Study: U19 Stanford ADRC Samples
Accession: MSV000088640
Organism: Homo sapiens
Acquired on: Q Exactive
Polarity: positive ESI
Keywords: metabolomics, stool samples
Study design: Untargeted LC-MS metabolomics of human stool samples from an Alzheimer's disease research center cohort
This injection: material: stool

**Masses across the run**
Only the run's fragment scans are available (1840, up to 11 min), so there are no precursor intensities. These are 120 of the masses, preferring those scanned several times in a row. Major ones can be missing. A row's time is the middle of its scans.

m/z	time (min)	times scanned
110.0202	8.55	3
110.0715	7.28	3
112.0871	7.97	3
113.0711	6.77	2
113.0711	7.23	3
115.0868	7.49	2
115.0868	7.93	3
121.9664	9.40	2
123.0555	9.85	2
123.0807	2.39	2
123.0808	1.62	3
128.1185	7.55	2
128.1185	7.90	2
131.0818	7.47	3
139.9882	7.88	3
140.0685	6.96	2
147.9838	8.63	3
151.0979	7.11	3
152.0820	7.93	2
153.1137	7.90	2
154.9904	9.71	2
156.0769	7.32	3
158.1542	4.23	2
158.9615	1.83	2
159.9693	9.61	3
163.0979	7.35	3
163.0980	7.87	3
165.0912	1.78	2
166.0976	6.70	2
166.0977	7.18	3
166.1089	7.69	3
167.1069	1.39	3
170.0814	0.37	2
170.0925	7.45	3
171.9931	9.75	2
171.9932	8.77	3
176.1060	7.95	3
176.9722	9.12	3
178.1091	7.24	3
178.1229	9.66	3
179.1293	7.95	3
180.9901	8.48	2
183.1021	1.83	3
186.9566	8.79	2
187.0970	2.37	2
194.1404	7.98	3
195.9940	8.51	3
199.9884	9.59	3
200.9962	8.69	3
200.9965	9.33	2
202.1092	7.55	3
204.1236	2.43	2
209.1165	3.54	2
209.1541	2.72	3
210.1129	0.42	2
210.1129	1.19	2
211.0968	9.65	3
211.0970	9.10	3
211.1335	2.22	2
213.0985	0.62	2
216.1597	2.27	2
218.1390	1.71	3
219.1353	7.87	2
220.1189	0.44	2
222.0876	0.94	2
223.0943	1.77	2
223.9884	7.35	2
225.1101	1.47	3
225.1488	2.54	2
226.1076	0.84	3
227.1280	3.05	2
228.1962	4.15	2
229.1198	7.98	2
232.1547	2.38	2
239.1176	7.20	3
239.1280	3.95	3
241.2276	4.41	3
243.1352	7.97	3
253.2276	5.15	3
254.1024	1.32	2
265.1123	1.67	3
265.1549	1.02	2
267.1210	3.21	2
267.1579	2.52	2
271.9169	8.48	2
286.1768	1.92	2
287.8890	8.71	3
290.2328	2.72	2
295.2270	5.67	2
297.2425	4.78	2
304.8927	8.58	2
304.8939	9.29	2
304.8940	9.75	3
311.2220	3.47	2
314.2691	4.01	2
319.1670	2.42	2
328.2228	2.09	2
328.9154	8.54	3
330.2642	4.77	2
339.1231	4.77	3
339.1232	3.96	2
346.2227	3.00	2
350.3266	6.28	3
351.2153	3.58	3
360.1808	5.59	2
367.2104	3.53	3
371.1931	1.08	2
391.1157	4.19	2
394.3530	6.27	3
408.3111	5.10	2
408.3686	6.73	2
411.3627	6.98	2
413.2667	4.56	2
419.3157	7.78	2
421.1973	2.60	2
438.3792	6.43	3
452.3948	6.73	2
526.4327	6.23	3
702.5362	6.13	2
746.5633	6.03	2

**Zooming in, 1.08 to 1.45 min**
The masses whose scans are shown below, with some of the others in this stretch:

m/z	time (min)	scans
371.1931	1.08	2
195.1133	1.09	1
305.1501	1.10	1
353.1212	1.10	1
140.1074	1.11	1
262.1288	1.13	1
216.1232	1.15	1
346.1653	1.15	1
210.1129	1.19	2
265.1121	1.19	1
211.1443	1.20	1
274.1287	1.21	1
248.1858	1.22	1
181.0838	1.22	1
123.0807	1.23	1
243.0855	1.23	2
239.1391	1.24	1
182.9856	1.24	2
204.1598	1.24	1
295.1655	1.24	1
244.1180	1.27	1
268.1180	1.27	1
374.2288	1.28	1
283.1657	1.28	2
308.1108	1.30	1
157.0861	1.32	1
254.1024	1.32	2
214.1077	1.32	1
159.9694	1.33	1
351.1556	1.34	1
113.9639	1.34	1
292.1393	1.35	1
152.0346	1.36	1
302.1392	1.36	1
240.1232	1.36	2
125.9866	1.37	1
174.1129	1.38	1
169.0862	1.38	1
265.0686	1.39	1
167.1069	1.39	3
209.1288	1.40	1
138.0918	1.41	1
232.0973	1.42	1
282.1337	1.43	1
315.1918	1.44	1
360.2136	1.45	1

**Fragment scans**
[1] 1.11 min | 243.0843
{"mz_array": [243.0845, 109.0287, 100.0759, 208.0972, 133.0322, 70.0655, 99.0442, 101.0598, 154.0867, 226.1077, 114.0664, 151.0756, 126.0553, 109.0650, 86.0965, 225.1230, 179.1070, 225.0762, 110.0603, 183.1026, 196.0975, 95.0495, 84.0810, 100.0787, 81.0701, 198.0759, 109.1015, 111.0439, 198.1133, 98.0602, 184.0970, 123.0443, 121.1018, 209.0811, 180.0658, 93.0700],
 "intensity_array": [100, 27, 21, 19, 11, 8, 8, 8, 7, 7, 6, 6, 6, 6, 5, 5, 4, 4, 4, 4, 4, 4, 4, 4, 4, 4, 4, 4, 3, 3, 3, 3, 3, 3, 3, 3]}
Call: Low-mass fragments fit 126.0553 C6H8NO2+, 114.0664 C4H8N3O+, 111.0439 C6H7O2+, 110.0603 C6H8NO+, 101.0598 C5H9O2+, 100.0759 C5H10NO+, 99.0442 C5H7O2+, 98.0602 C5H8NO+, 93.0700 C7H9+, 84.0810 C5H10N+, 81.0701 C6H9+, 70.0655 C4H8N+. Formula: undetermined. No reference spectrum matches.

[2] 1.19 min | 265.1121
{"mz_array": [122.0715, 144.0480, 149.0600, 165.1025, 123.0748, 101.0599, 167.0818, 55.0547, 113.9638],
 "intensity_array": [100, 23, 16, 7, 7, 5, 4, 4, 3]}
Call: Best ion formula, uncertain: C12H17N4OS+.
Fragment ions:
  165.1025 C9H13N2O+
  144.0480 C6H10NOS+
  122.0715 C6H8N3+

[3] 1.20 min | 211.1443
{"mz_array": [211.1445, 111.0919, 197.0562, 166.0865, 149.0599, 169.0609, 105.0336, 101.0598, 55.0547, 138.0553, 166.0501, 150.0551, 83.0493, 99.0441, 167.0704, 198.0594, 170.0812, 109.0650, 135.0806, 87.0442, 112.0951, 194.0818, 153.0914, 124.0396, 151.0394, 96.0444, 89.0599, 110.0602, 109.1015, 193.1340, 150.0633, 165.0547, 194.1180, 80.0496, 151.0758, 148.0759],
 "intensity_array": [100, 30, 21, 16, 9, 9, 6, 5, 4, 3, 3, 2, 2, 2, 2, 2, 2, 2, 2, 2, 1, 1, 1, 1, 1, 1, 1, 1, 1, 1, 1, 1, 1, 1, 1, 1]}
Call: Best ion formula, uncertain: C11H19N2O2+.
Fragment ions:
  211.1445 precursor
  166.0865 C9H12NO2+
  153.0914 C9H13O2+
  138.0553 C7H8NO2+
  135.0806 C9H11O+
  124.0396 C6H6NO2+
  111.0919 C6H11N2+
  110.0602 C6H8NO+
  109.0650 C7H9O+
  105.0336 C7H5O+
  101.0598 C5H9O2+
  99.0441 C5H7O2+
  96.0444 C5H6NO+
  87.0442 C4H7O2+
  83.0493 C5H7O+
  55.0547 C4H7+

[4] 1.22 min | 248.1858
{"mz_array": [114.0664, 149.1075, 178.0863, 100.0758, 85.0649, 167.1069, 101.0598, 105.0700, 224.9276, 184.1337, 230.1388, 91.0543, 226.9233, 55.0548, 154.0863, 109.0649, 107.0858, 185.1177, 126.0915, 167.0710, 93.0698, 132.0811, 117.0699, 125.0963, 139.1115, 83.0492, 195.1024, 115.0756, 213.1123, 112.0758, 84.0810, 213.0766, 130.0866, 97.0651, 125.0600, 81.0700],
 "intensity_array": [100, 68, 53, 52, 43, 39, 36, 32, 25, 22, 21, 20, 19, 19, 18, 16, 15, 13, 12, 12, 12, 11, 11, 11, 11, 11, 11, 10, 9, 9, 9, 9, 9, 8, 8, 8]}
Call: The ion is C12H26NO4+. This scan alone may not settle the call.
Fragment ions:
  185.1177 C10H17O3+
  184.1337 C10H18NO2+
  167.1069 C10H15O2+
  139.1115 C9H15O+
  125.0963 C8H13O+
  125.0600 C7H9O2+
  117.0699 C9H9+
  115.0756 C6H11O2+
  109.0649 C7H9O+
  107.0858 C8H11+
  105.0700 C8H9+
  101.0598 C5H9O2+
  97.0651 C6H9O+
  93.0698 C7H9+
  91.0543 C7H7+
  85.0649 C5H9O+
  83.0492 C5H7O+
  81.0700 C6H9+
  55.0548 C4H7+

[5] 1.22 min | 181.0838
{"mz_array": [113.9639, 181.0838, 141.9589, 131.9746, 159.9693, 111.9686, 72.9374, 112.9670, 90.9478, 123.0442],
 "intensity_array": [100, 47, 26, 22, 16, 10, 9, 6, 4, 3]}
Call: Reads as inorganic or metal-containing ion.

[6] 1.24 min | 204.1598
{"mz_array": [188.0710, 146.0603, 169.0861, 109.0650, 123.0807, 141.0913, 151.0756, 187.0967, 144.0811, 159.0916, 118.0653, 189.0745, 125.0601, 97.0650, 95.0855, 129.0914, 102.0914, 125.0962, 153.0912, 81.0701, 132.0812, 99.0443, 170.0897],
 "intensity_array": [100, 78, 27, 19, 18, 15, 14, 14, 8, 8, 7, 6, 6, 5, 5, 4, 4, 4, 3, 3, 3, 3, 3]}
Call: Best ion formula, uncertain: C10H22NO3+. This spectrum alone may not be enough to confirm it. Much of the strong signal is not assigned to this ion.

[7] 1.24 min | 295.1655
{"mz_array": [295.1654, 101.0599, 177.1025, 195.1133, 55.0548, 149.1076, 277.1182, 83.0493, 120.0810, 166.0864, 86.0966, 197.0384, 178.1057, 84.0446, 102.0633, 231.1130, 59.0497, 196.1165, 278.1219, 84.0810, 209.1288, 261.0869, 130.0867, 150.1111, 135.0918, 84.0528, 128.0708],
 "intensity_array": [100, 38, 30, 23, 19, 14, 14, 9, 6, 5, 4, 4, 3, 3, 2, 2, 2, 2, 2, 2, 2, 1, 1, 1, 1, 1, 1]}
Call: Likely formula C15H22N2O4 ([M+H]+, ion C15H23N2O4+). Class: Carboxylic acids and derivatives. This scan alone may not settle the call.
Fragment ions:
  295.1654 precursor
  231.1130 C13H15N2O2+
  209.1288 C11H17N2O2+
  195.1133 C10H15N2O2+
  177.1025 C10H13N2O+
  166.0864 C9H12NO2+
  149.1076 C9H13N2+
  120.0810 C8H10N+
  101.0599 C5H9O2+
  86.0966 C5H12N+
  84.0810 C5H10N+
  84.0446 C4H6NO+
  83.0493 C5H7O+
  59.0497 C3H7O+
  55.0548 C4H7+
Ranked candidates for C15H22N2O4 [M+H]+:
  Ile-Tyr, CCC(C)C(N)C(=O)NC(Cc1ccc(O)cc1)C(=O)O 0.06
  H-Leu-Tyr-OH, CC(C)CC(N)C(=O)NC(Cc1ccc(O)cc1)C(=O)O 0.04
  not listed 0.90

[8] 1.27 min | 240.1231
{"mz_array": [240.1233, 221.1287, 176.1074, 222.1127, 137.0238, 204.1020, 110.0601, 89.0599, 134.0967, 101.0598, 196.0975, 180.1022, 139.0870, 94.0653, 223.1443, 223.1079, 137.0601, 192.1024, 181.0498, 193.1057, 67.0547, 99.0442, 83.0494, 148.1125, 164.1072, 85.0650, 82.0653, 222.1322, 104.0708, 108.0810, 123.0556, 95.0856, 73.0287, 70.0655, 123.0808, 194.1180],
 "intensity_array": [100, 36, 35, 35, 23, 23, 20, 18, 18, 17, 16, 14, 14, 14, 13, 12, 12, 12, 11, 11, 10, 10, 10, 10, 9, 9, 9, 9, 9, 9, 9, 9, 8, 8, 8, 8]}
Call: The ion is C12H18NO4+.
Fragment ions:
  240.1233 precursor
  222.1127 C12H16NO3+
  204.1020 C12H14NO2+
  196.0975 C10H14NO3+
  194.1180 C11H16NO2+
  192.1024 C11H14NO2+
  181.0498 C9H9O4+
  180.1022 C10H14NO2+
  176.1074 C11H14NO+
  164.1072 C10H14NO+
  148.1125 C10H14N+
  137.0601 C8H9O2+
  137.0238 C7H5O3+
  134.0967 C9H12N+
  123.0808 C8H11O+
  110.0601 C6H8NO+
  108.0810 C7H10N+
  104.0708 C4H10NO2+
  101.0598 C5H9O2+
  99.0442 C5H7O2+
  95.0856 C7H11+
  94.0653 C6H8N+
  89.0599 C4H9O2+
  85.0650 C5H9O+
  83.0494 C5H7O+
  82.0653 C5H8N+
  73.0287 C3H5O2+
  70.0655 C4H8N+
  67.0547 C5H7+

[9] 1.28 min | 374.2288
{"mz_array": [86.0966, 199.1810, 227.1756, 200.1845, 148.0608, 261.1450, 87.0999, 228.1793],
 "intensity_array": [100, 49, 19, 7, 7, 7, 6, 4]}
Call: Tentatively Ile-Ile-Glu, CCC(C)C(N)C(=O)NC(C(=O)NC(CCC(=O)O)C(=O)O)C(C)CC or a related isomer (C17H31N3O6, [M+H]+).
Fragment ions:
  261.1450 C11H21N2O5+
  227.1756 C12H23N2O2+
  199.1810 C11H23N2O+
  148.0608 C5H10NO4+
  86.0966 C5H12N+
Ranked candidates for C17H31N3O6 [M+H]+:
  Ile-Ile-Glu, CCC(C)C(N)C(=O)NC(C(=O)NC(CCC(=O)O)C(=O)O)C(C)CC 0.16
  Leu-Leu-Glu, CC(C)CC(N)C(=O)NC(CC(C)C)C(=O)NC(CCC(=O)O)C(=O)O 0.10
  Ile-Leu-Glu, CCC(C)C(N)C(=O)NC(CC(C)C)C(=O)NC(CCC(=O)O)C(=O)O 0.07
  Leu-Ile-Glu, CCC(C)C(NC(=O)C(N)CC(C)C)C(=O)NC(CCC(=O)O)C(=O)O 0.05
  not listed 0.62

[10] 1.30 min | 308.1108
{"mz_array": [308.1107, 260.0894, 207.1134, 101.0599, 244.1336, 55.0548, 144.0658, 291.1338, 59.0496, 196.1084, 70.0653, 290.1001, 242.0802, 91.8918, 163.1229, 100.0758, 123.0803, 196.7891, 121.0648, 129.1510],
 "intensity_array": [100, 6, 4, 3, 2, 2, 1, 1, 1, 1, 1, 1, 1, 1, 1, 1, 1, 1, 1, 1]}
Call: Best ion formula, uncertain: C13H19NNaO6+.
Fragment ions:
  308.1107 precursor
  290.1001 C13H17NNaO5+
  260.0894 C12H15NNaO4+
  144.0658 C6H10NO3+
  123.0803 C8H11O+
  121.0648 C8H9O+
  101.0599 C5H9O2+
  100.0758 C5H10NO+
  70.0653 C4H8N+
  59.0496 C3H7O+
  55.0548 C4H7+
Ranked candidates for C13H19NO6 [M+Na]+:
  O=C1CCC=CCNC(=O)C2(O)CC(O)C(O)C(C2)O1 0.12
  not listed 0.88

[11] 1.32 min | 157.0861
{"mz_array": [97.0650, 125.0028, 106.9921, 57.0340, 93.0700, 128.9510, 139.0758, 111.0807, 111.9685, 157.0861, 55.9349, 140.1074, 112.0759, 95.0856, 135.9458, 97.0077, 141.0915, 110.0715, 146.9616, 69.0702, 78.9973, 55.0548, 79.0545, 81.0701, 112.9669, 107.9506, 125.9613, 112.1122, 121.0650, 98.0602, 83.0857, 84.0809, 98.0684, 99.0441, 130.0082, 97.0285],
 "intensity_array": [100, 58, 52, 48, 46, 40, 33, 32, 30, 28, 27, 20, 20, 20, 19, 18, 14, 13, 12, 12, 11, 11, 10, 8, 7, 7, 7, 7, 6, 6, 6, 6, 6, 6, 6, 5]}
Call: Likely formula C8H12O3 ([M+H]+, ion C8H13O3+).

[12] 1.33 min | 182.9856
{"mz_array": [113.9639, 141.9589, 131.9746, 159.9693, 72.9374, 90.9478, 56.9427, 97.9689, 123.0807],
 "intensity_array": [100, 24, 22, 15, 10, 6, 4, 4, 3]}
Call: Reads as inorganic or metal-containing ion.

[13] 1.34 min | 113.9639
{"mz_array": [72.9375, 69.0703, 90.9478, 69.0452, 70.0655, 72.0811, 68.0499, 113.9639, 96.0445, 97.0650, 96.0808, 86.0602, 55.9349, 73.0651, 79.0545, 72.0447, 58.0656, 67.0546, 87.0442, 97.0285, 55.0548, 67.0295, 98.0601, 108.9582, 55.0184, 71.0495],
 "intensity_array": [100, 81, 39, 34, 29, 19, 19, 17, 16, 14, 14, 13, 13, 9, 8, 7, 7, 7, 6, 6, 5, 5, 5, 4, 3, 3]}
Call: Likely iron adduct ion: FeC2H4NO+.

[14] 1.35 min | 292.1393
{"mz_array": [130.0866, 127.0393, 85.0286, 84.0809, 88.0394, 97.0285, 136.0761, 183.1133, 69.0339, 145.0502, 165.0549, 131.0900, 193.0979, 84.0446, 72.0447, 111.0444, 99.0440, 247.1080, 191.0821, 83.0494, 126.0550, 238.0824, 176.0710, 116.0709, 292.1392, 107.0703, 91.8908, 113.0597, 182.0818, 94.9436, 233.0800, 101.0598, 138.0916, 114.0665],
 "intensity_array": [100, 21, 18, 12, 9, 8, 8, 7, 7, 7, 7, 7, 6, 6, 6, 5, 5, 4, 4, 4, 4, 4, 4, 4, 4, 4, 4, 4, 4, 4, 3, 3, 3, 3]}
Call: Likely formula C12H21NO7 ([M+H]+, ion C12H22NO7+).
Fragment ions:
  292.1392 precursor
  165.0549 C9H9O3+
  145.0502 C6H9O4+
  136.0761 C8H10NO+
  130.0866 C6H12NO2+
  127.0393 C6H7O3+
  111.0444 C6H7O2+
  99.0440 C5H7O2+
  97.0285 C5H5O2+
  88.0394 C3H6NO2+
  85.0286 C4H5O2+
  84.0809 C5H10N+
  84.0446 C4H6NO+
  72.0447 C3H6NO+
  69.0339 C4H5O+

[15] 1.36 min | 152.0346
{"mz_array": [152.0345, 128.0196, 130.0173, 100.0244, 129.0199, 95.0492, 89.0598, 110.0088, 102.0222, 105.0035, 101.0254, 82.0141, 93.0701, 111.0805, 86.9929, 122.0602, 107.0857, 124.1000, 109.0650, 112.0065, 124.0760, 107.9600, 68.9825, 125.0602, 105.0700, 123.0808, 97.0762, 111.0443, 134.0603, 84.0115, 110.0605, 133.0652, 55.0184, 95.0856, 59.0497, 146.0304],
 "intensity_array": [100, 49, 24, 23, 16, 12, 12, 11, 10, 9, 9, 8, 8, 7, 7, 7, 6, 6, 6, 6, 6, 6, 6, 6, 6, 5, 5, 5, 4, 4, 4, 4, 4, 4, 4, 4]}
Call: Low-mass fragments fit 89.0598 C4H9O2+, 55.0184 C3H3O+. Formula: undetermined. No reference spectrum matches.

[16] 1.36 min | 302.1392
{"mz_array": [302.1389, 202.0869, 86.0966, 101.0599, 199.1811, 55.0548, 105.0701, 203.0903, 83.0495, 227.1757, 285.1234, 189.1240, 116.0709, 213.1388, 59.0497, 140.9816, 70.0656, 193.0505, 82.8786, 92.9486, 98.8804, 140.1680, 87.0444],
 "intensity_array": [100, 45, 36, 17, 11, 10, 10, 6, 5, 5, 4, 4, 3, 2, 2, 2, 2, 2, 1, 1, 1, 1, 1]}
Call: Best ion formula, uncertain: C17H20NO4+. This scan alone may not settle the call.
Fragment ions:
  302.1389 precursor
  202.0869 C12H12NO2+
  116.0709 C5H10NO2+
  105.0701 C8H9+
  101.0599 C5H9O2+
  86.0966 C5H12N+
  83.0495 C5H7O+
  59.0497 C3H7O+
  55.0548 C4H7+

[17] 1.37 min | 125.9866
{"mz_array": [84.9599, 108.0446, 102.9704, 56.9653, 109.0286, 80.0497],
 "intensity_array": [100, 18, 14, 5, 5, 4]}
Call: Likely calcium adduct ion: CaC3H4NO2+.

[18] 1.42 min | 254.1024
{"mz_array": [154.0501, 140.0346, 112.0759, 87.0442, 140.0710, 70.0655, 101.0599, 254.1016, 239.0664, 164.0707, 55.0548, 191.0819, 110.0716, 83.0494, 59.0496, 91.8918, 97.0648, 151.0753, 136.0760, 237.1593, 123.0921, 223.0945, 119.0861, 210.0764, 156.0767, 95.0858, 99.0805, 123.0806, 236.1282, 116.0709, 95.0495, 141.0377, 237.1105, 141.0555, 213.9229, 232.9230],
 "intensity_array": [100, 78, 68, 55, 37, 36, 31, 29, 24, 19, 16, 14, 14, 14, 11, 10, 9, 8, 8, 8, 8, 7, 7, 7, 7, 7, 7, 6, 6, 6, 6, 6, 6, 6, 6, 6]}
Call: Likely formula C12H15NO5 ([M+H]+, ion C12H16NO5+).
Fragment ions:
  254.1016 precursor
  210.0764 C10H12NO4+
  164.0707 C9H10NO2+
  154.0501 C7H8NO3+
  151.0753 C9H11O2+
  141.0555 C7H9O3+
  140.0710 C7H10NO2+
  140.0346 C6H6NO3+
  136.0760 C8H10NO+
  123.0806 C8H11O+
  119.0861 C9H11+
  116.0709 C5H10NO2+
  112.0759 C6H10NO+
  101.0599 C5H9O2+
  99.0805 C6H11O+
  97.0648 C6H9O+
  95.0858 C7H11+
  95.0495 C6H7O+
  87.0442 C4H7O2+
  83.0494 C5H7O+
  70.0655 C4H8N+
  59.0496 C3H7O+
  55.0548 C4H7+

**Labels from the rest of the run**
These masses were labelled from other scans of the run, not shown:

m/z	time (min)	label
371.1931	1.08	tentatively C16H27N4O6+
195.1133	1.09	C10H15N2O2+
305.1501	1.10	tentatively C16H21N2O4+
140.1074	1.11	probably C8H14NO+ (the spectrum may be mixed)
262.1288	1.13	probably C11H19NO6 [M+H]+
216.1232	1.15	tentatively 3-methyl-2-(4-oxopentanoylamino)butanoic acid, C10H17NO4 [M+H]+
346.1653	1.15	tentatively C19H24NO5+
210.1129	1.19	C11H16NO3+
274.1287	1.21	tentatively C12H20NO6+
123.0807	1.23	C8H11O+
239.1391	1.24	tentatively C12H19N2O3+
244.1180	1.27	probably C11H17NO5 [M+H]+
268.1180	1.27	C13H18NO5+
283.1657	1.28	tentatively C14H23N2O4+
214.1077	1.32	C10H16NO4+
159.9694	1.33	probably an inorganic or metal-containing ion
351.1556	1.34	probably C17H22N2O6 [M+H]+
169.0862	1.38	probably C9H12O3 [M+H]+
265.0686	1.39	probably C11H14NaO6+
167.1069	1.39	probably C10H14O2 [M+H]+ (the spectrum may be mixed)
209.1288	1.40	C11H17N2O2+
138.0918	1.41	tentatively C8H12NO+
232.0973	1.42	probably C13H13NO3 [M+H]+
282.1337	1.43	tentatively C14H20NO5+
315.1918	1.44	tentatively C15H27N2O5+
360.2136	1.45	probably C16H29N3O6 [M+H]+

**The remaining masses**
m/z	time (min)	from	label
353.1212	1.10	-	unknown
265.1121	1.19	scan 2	tentatively C12H17N4OS+
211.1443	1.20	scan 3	tentatively C11H19N2O2+
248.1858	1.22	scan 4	probably C12H26NO4+
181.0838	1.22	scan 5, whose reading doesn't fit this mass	unknown
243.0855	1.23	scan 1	unknown
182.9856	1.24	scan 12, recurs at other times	probably an inorganic or metal-containing ion (perhaps background, or a peak's tail)
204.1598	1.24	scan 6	tentatively C10H22NO3+ (the spectrum may be mixed)
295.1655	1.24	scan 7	probably C15H22N2O4 [M+H]+
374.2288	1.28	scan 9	tentatively Ile-Ile-Glu or an isomer, C17H31N3O6 [M+H]+
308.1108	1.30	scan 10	tentatively C13H19NNaO6+
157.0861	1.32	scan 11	probably C8H12O3 [M+H]+
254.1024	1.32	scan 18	probably C12H15NO5 [M+H]+
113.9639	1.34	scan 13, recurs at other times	probably an iron adduct ion (perhaps background, or a peak's tail)
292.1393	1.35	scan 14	probably C12H21NO7 [M+H]+
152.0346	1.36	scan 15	unknown
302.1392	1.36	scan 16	tentatively C17H20NO4+
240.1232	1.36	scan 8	C12H18NO4+
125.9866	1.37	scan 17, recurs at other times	probably a calcium adduct ion (perhaps background, or a peak's tail)
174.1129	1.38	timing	probably [M+NH4]+ of the molecule that gives 157.0861 (C8H12O3)

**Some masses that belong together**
- At 1.32 min, 2 masses probably come from one molecule, C8H12O3: 157.0861 [M+H]+ and 174.1129 [M+NH4]+.